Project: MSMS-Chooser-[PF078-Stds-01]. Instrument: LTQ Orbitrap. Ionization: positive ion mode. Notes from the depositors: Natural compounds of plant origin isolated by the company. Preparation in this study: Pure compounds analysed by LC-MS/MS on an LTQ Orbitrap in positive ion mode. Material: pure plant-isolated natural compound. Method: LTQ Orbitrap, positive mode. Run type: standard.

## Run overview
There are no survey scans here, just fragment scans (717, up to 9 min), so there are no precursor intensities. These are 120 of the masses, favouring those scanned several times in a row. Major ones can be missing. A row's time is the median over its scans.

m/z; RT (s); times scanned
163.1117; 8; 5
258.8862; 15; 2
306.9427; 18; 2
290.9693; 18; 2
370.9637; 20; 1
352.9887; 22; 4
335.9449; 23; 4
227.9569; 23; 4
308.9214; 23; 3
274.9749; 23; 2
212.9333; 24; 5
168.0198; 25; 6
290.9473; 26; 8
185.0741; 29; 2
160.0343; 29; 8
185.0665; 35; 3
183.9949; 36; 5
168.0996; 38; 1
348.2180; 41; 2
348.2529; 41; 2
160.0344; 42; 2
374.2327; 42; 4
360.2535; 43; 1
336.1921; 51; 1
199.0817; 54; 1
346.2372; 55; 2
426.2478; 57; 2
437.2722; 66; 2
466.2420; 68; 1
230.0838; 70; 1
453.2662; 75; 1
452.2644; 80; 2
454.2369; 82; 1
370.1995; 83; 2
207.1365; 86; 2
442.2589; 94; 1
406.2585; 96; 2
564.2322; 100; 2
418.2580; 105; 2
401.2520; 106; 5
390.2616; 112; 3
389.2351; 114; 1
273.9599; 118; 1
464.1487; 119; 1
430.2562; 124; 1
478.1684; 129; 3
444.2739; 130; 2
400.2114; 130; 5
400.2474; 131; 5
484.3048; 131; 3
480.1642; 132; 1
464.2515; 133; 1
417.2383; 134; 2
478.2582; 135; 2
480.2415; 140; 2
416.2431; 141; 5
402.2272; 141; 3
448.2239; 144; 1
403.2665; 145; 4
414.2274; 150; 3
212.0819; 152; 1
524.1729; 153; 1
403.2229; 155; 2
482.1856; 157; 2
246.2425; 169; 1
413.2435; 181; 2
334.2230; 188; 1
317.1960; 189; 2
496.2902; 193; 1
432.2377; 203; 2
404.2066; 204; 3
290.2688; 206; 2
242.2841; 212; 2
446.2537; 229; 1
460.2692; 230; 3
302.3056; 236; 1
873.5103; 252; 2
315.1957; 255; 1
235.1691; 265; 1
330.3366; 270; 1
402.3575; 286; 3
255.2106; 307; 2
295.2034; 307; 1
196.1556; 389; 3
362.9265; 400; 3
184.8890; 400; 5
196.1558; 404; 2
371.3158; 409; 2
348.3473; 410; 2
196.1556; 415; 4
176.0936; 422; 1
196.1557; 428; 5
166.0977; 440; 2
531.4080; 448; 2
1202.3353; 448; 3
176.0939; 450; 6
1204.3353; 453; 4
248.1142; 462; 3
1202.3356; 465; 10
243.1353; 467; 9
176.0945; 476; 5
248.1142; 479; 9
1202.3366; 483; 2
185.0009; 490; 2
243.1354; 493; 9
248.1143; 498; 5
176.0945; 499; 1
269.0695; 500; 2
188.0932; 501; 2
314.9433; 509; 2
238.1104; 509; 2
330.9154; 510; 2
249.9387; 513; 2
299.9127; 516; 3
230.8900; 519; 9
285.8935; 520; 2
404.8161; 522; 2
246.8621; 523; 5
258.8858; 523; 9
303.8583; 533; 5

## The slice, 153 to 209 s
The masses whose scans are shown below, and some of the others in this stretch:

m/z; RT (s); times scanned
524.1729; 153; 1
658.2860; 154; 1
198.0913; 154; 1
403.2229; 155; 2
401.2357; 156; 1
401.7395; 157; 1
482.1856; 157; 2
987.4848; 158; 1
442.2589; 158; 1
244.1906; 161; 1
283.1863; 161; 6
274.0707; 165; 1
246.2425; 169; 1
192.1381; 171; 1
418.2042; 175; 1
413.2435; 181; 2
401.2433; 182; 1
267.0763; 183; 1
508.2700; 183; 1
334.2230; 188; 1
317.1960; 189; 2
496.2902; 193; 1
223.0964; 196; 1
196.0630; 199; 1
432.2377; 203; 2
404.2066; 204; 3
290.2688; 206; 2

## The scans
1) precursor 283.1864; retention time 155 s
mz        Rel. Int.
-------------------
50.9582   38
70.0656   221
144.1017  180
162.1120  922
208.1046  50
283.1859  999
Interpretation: [M+H]+ of C11H26N2O6, probably Bis-tris propane, OCC(CO)(CO)NCCCNC(CO)(CO)CO. Class: Organonitrogen compounds.
Structure candidates for C11H26N2O6 [M+H]+, most likely first: Bis-tris propane, OCC(CO)(CO)NCCCNC(CO)(CO)CO, p=73%; not listed, p=27%
Assigned peaks: 283.1859: C11H27N2O6+ (precursor); 162.1120: C7H16NO3+ (*CCCNC(CO)(CO)CO); 144.1017: C7H14NO2+; 70.0656: C4H8N+

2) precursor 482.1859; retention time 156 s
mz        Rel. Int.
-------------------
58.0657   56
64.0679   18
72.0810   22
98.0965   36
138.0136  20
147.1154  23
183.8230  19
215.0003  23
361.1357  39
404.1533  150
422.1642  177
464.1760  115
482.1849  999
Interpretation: Losses from the precursor: H2O to 464.1760, C2H4O2 to 422.1642. By mass alone: 98.0965 C6H12N+, 72.0810 C4H10N+, 58.0657 C3H8N+. Ranked ion formulas (unconfirmed): C23H32NO8S+ 0.12.

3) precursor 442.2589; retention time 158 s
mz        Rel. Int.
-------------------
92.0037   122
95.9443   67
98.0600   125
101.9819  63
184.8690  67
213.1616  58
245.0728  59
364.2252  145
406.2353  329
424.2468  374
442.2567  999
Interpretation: Tentative composition C26H36NO5+.
Assigned peaks: 442.2567: C26H36NO5+ (precursor); 424.2468: C26H34NO4+; 406.2353: C26H32NO3+; 364.2252: C24H30NO2+; 101.9819: C2NO4+; 98.0600: C5H8NO+

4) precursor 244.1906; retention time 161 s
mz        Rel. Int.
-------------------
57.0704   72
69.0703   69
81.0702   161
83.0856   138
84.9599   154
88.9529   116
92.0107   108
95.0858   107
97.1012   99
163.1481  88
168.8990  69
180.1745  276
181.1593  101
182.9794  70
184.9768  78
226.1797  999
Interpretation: Tentatively N-Undecanoylglycine, CCCCCCCCCCC(=O)NCC(=O)O or a related isomer (C13H25NO3, [M+H]+).
Assigned peaks: 226.1797: C13H24NO2+; 181.1593: C12H21O+; 180.1745: C12H22N+; 163.1481: C12H19+; 97.1012: C7H13+; 95.0858: C7H11+; 83.0856: C6H11+; 81.0702: C6H9+; 69.0703: C5H9+; 57.0704: C4H9+

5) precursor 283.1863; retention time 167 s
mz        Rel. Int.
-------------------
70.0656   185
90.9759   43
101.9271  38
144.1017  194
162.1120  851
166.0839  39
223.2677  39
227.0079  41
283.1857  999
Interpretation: [M+H]+ of C11H26N2O6, probably Bis-tris propane, OCC(CO)(CO)NCCCNC(CO)(CO)CO. Class: Organonitrogen compounds.
Structure candidates for C11H26N2O6 [M+H]+, most likely first: Bis-tris propane, OCC(CO)(CO)NCCCNC(CO)(CO)CO, p=72%; not listed, p=28%
Assigned peaks: 283.1857: C11H27N2O6+ (precursor); 162.1120: C7H16NO3+ (*CCCNC(CO)(CO)CO); 144.1017: C7H14NO2+; 70.0656: C4H8N+

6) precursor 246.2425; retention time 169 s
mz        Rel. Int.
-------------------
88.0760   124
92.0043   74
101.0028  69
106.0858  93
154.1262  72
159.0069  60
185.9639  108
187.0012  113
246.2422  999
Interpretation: Composition C14H32NO2+; not identified further.

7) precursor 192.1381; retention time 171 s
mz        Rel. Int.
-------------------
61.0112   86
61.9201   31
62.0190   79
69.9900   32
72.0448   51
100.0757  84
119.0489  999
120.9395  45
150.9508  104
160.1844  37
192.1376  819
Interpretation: Composition C12H18NO+; not identified further. Class: Benzene and substituted derivatives.
Assigned peaks: 192.1376: C12H18NO+ (precursor); 119.0489: C8H7O+; 100.0757: C5H10NO+; 72.0448: C3H6NO+

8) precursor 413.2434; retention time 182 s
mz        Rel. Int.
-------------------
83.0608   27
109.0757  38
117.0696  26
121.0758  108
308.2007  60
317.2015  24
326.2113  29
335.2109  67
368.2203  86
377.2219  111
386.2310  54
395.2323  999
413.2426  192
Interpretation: Tentative composition C24H33N2O4+.
Assigned peaks: 413.2426: C24H33N2O4+ (precursor); 395.2323: C24H31N2O3+; 386.2310: C23H32NO4+; 377.2219: C24H29N2O2+; 368.2203: C23H30NO3+; 335.2109: C22H27N2O+; 308.2007: C21H26NO+; 121.0758: C7H9N2+

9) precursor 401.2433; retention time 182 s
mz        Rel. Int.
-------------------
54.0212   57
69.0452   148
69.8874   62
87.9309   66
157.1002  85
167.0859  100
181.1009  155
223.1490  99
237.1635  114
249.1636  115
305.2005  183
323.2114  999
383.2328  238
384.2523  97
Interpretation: Losses from the precursor: H2O to 383.2328. Ranked ion formulas (unconfirmed): C23H33N2O4+ 0.77. Top candidate: [M+H]+ of C23H32N2O4. Under C23H33N2O4+: assigned ions: 383.2328 C23H31N2O3+, 323.2114 C21H27N2O+, 305.2005 C21H25N2+, 249.1636 C19H21+, 237.1635 C18H21+, 223.1490 C17H19+, 181.1009 C14H13+, 167.0859 C13H11+, 157.1002 C12H13+, 69.0452 C3H5N2+.

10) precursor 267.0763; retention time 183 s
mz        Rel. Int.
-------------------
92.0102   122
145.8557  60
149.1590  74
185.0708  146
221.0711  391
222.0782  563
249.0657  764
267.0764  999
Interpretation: Likely formula C15H10N2O3 ([M+H]+, ion C15H11N2O3+).
Structure candidates for C15H10N2O3 [M+H]+, most likely first: 6-hydroxy-6aH-isoindolo[2,3-a]quinazoline-5,11-dione, O=C1c2ccccc2N2C(=O)c3ccccc3C2N1O, p=16%; 2-anilino-3-oxoindole-7-carboxylic acid, O=C(O)c1cccc2c1NC(=Nc1ccccc1)C2=O, p=13%; not listed, p=71%
Assigned peaks: 267.0764: C15H11N2O3+ (precursor); 249.0657: C15H9N2O2+; 222.0782: C14H10N2O+•; 221.0711: C14H9N2O+; 185.0708: C11H9N2O+

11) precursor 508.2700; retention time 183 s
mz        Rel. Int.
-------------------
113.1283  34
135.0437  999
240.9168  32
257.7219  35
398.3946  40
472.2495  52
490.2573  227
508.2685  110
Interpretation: Losses from the precursor: H2O to 490.2573. Ranked ion formulas (unconfirmed): C30H38NO6+ 0.76; C25H43NNaO6S+ 0.21. Under C30H38NO6+: peaks explained: 490.2573 C30H36NO5+, 472.2495 C30H34NO4+, 135.0437 C8H7O2+.

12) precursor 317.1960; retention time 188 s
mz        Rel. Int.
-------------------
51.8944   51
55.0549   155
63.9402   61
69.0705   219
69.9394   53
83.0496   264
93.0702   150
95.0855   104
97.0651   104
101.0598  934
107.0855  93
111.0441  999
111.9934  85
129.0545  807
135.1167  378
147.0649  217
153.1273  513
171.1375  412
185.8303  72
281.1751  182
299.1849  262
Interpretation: Composition C16H29O6+; not identified further.
Assigned peaks: 299.1849: C16H27O5+; 281.1751: C16H25O4+; 171.1375: C10H19O2+; 153.1273: C10H17O+; 147.0649: C6H11O4+; 135.1167: C10H15+; 129.0545: C6H9O3+; 111.0441: C6H7O2+; 107.0855: C8H11+; 101.0598: C5H9O2+; 97.0651: C6H9O+; 95.0855: C7H11+; 93.0702: C7H9+; 83.0496: C5H7O+; 69.0705: C5H9+; 55.0549: C4H7+

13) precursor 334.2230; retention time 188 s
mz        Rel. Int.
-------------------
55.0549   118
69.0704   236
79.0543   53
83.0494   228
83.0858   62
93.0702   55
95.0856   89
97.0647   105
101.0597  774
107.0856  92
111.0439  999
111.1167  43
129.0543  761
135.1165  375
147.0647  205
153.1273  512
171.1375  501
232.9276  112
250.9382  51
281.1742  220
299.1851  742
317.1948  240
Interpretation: Likely formula C16H28O6 ([M+NH4]+, ion C16H32NO6+).
Structure candidates for C16H28O6 [M+NH4]+, most likely first: O=C(O)CCCCCCCCCOC(=O)CCCCC(=O)O (in silico), p=17%; not listed, p=83%
Assigned peaks: 317.1948: C16H29O6+; 299.1851: C16H27O5+; 281.1742: C16H25O4+; 171.1375: C10H19O2+; 153.1273: C10H17O+; 147.0647: C6H11O4+; 135.1165: C10H15+; 129.0543: C6H9O3+; 111.1167: C8H15+; 111.0439: C6H7O2+; 107.0856: C8H11+; 101.0597: C5H9O2+; 97.0647: C6H9O+; 95.0856: C7H11+; 93.0702: C7H9+; 83.0858: C6H11+; 83.0494: C5H7O+; 79.0543: C6H7+; 69.0704: C5H9+; 55.0549: C4H7+

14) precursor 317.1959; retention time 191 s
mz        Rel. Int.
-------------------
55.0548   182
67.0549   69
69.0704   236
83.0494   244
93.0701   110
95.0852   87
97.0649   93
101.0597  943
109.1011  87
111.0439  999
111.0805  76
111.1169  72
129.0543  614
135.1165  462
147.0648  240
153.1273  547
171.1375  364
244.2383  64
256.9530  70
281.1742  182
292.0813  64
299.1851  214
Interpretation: Comes out with scan 13, and the two masses fit one molecule, C16H28O6, as [M+NH4]+ there and [M+H]+ here. So this ion is probably C16H29O6+.
Assigned peaks: 299.1851: C16H27O5+; 281.1742: C16H25O4+; 171.1375: C10H19O2+; 153.1273: C10H17O+; 147.0648: C6H11O4+; 135.1165: C10H15+; 129.0543: C6H9O3+; 111.1169: C8H15+; 111.0805: C7H11O+; 111.0439: C6H7O2+; 109.1011: C8H13+; 101.0597: C5H9O2+; 97.0649: C6H9O+; 95.0852: C7H11+; 93.0701: C7H9+; 83.0494: C5H7O+; 69.0704: C5H9+; 67.0549: C5H7+; 55.0548: C4H7+

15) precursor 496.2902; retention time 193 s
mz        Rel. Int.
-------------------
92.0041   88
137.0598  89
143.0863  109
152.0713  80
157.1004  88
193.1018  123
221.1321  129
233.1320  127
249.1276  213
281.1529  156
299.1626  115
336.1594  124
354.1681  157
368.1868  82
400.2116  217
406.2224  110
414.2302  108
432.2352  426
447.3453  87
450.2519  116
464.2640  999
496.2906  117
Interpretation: Tentative composition C26H42NO8+. Class: Prenol lipids.
Assigned peaks: 496.2906: C26H42NO8+ (precursor); 464.2640: C25H38NO7+; 432.2352: C24H34NO6+; 406.2224: C22H32NO6+; 400.2116: C23H30NO5+; 354.1681: C18H26O7+•; 249.1276: C18H17O+; 233.1320: C18H17+; 221.1321: C17H17+; 193.1018: C15H13+; 157.1004: C12H13+; 152.0713: C8H10NO2+; 143.0863: C11H11+; 137.0598: C8H9O2+

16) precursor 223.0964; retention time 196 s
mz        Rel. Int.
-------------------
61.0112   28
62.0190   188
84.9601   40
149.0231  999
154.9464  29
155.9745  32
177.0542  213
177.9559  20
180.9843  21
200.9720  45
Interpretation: Diethyl phthalate, CCOC(=O)c1ccccc1C(=O)OCC; C12H14O4, [M+H]+. No standard was run. Class: Benzene and substituted derivatives.
Structure candidates for C12H14O4 [M+H]+, most likely first: Diethyl phthalate, CCOC(=O)c1ccccc1C(=O)OCC, p=90%; 3,3-diethoxy-2-benzofuran-1-one, CCOC1(OCC)OC(=O)c2ccccc21, p=5%; not listed, p=5%
Assigned peaks: 177.0542: C10H9O3+; 149.0231: C8H5O3+

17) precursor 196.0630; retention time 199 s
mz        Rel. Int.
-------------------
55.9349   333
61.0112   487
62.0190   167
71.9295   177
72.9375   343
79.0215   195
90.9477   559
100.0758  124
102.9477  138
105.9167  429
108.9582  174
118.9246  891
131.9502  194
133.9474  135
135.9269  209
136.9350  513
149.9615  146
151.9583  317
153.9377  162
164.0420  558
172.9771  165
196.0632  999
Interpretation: Tentative composition C6H14NO4S+. The call may need more than this one scan. Much of the strong signal is not assigned to this ion.

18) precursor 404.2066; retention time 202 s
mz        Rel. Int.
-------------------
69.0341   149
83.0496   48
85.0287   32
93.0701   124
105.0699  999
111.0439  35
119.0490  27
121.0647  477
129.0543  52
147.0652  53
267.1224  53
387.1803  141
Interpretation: Likely formula C22H26O6 ([M+NH4]+, ion C22H30NO6+).
Structure candidates for C22H26O6 [M+NH4]+, most likely first: Cc1ccc(C2OC3COC(c4ccc(C)cc4)OC3C(C(O)CO)O2)cc1, p=47%; Cc1ccc(C2OCC(C(O)C(O)C3COC(c4ccc(C)cc4)O3)O2)cc1, p=9%; Cc1ccccc1C1OC2COC(c3ccccc3C)OC2C(C(O)CO)O1, p=4%; Cc1ccc(C2OCC(C3OC(c4ccc(C)cc4)OC3C(O)CO)O2)cc1, p=3%; not listed, p=37%
Assigned peaks: 387.1803: C22H27O6+; 267.1224: C14H19O5+; 147.0652: C6H11O4+; 129.0543: C6H9O3+; 121.0647: C8H9O+; 105.0699: C8H9+; 93.0701: C7H9+; 83.0496: C5H7O+; 69.0341: C4H5O+

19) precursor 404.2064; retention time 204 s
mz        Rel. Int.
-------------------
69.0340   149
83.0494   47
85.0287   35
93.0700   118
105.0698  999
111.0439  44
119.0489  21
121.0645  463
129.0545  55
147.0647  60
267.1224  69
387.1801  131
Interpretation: Likely formula C22H26O6 ([M+NH4]+, ion C22H30NO6+).
Structure candidates for C22H26O6 [M+NH4]+, most likely first: Cc1ccc(C2OC3COC(c4ccc(C)cc4)OC3C(C(O)CO)O2)cc1, p=47%; Cc1ccc(C2OCC(C(O)C(O)C3COC(c4ccc(C)cc4)O3)O2)cc1, p=9%; Cc1ccccc1C1OC2COC(c3ccccc3C)OC2C(C(O)CO)O1, p=4%; Cc1ccc(C2OCC(C3OC(c4ccc(C)cc4)OC3C(O)CO)O2)cc1, p=3%; not listed, p=37%
Assigned peaks: 387.1801: C22H27O6+; 267.1224: C14H19O5+; 147.0647: C6H11O4+; 129.0545: C6H9O3+; 121.0645: C8H9O+; 111.0439: C6H7O2+; 105.0698: C8H9+; 93.0700: C7H9+; 83.0494: C5H7O+; 69.0340: C4H5O+

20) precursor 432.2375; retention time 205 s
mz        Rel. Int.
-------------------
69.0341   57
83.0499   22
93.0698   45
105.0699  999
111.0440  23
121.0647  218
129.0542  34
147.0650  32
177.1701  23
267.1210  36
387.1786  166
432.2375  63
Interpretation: Tentative composition C24H34NO6+.
Assigned peaks: 432.2375: C24H34NO6+ (precursor); 387.1786: C22H27O6+; 121.0647: C8H9O+; 105.0699: C8H9+; 93.0698: C7H9+; 69.0341: C4H5O+

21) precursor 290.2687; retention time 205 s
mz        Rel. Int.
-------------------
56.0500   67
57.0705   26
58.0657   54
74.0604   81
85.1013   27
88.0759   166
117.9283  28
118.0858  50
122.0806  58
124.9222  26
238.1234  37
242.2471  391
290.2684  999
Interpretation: Likely formula C16H35NO3 ([M+H]+, ion C16H36NO3+). Class: Organonitrogen compounds.
Structure candidates for C16H35NO3 [M+H]+, most likely first: N,N-bis(2-hydroxyethyl)dodecan-1-amine oxide, CCCCCCCCCCCC[N+]([O-])(CCO)CCO, p=49%; not listed, p=51%
Assigned peaks: 290.2684: C16H36NO3+ (precursor); 242.2471: C15H32NO+; 122.0806: C4H12NO3+; 118.0858: C5H12NO2+; 88.0759: C4H10NO+; 85.1013: C6H13+; 74.0604: C3H8NO+; 58.0657: C3H8N+; 57.0705: C4H9+; 56.0500: C3H6N+

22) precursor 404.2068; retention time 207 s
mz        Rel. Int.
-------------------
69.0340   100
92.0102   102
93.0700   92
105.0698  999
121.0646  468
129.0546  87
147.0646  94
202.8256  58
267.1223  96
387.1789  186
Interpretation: Likely formula C22H26O6 ([M+NH4]+, ion C22H30NO6+).
Structure candidates for C22H26O6 [M+NH4]+, most likely first: Cc1ccc(C2OC3COC(c4ccc(C)cc4)OC3C(C(O)CO)O2)cc1, p=47%; Cc1ccc(C2OCC(C(O)C(O)C3COC(c4ccc(C)cc4)O3)O2)cc1, p=9%; Cc1ccccc1C1OC2COC(c3ccccc3C)OC2C(C(O)CO)O1, p=4%; Cc1ccc(C2OCC(C3OC(c4ccc(C)cc4)OC3C(O)CO)O2)cc1, p=3%; not listed, p=37%
Assigned peaks: 387.1789: C22H27O6+; 267.1223: C14H19O5+; 147.0646: C6H11O4+; 129.0546: C6H9O3+; 121.0646: C8H9O+; 105.0698: C8H9+; 93.0700: C7H9+; 69.0340: C4H5O+

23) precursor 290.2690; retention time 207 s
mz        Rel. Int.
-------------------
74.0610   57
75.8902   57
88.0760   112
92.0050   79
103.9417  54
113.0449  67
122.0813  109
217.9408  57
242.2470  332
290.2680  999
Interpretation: Likely formula C16H35NO3 ([M+H]+, ion C16H36NO3+).
Assigned peaks: 290.2680: C16H36NO3+ (precursor); 242.2470: C15H32NO+; 122.0813: C4H12NO3+; 88.0760: C4H10NO+; 74.0610: C3H8NO+

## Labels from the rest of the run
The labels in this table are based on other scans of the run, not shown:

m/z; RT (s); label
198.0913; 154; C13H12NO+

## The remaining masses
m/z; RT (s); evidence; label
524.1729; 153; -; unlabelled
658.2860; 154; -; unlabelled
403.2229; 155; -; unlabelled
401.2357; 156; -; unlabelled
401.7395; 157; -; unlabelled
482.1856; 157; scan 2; unlabelled
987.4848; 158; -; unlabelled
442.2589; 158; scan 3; tentatively C26H36NO5+
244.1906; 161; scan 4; tentatively N-Undecanoylglycine or an isomer, C13H25NO3 [M+H]+
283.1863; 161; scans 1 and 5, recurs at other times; likely Bis-tris propane, C11H26N2O6 [M+H]+, usually a lab contaminant (perhaps background, or a peak's tail)
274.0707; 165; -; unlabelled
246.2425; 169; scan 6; probably C14H32NO2+
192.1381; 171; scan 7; C12H18NO+
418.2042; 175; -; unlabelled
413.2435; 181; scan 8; tentatively C24H33N2O4+
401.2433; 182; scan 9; unlabelled
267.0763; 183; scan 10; probably C15H10N2O3 [M+H]+
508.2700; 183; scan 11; unlabelled
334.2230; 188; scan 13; probably C16H28O6 [M+NH4]+
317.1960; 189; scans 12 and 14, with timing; probably [M+H]+ of the molecule that gives 334.2230 (C16H28O6)
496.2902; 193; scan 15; tentatively C26H42NO8+
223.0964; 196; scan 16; Diethyl phthalate, C12H14O4 [M+H]+, usually a lab contaminant
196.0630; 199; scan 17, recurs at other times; tentatively C6H14NO4S+ (the spectrum may be mixed) (perhaps background, or a peak's tail)
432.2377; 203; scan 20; tentatively C24H34NO6+
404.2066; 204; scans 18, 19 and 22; probably C22H26O6 [M+NH4]+
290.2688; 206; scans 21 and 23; probably C16H35NO3 [M+H]+

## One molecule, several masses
- At 188 s, 2 masses probably come from one molecule, C16H28O6: 334.2230 [M+NH4]+ and 317.1960 [M+H]+.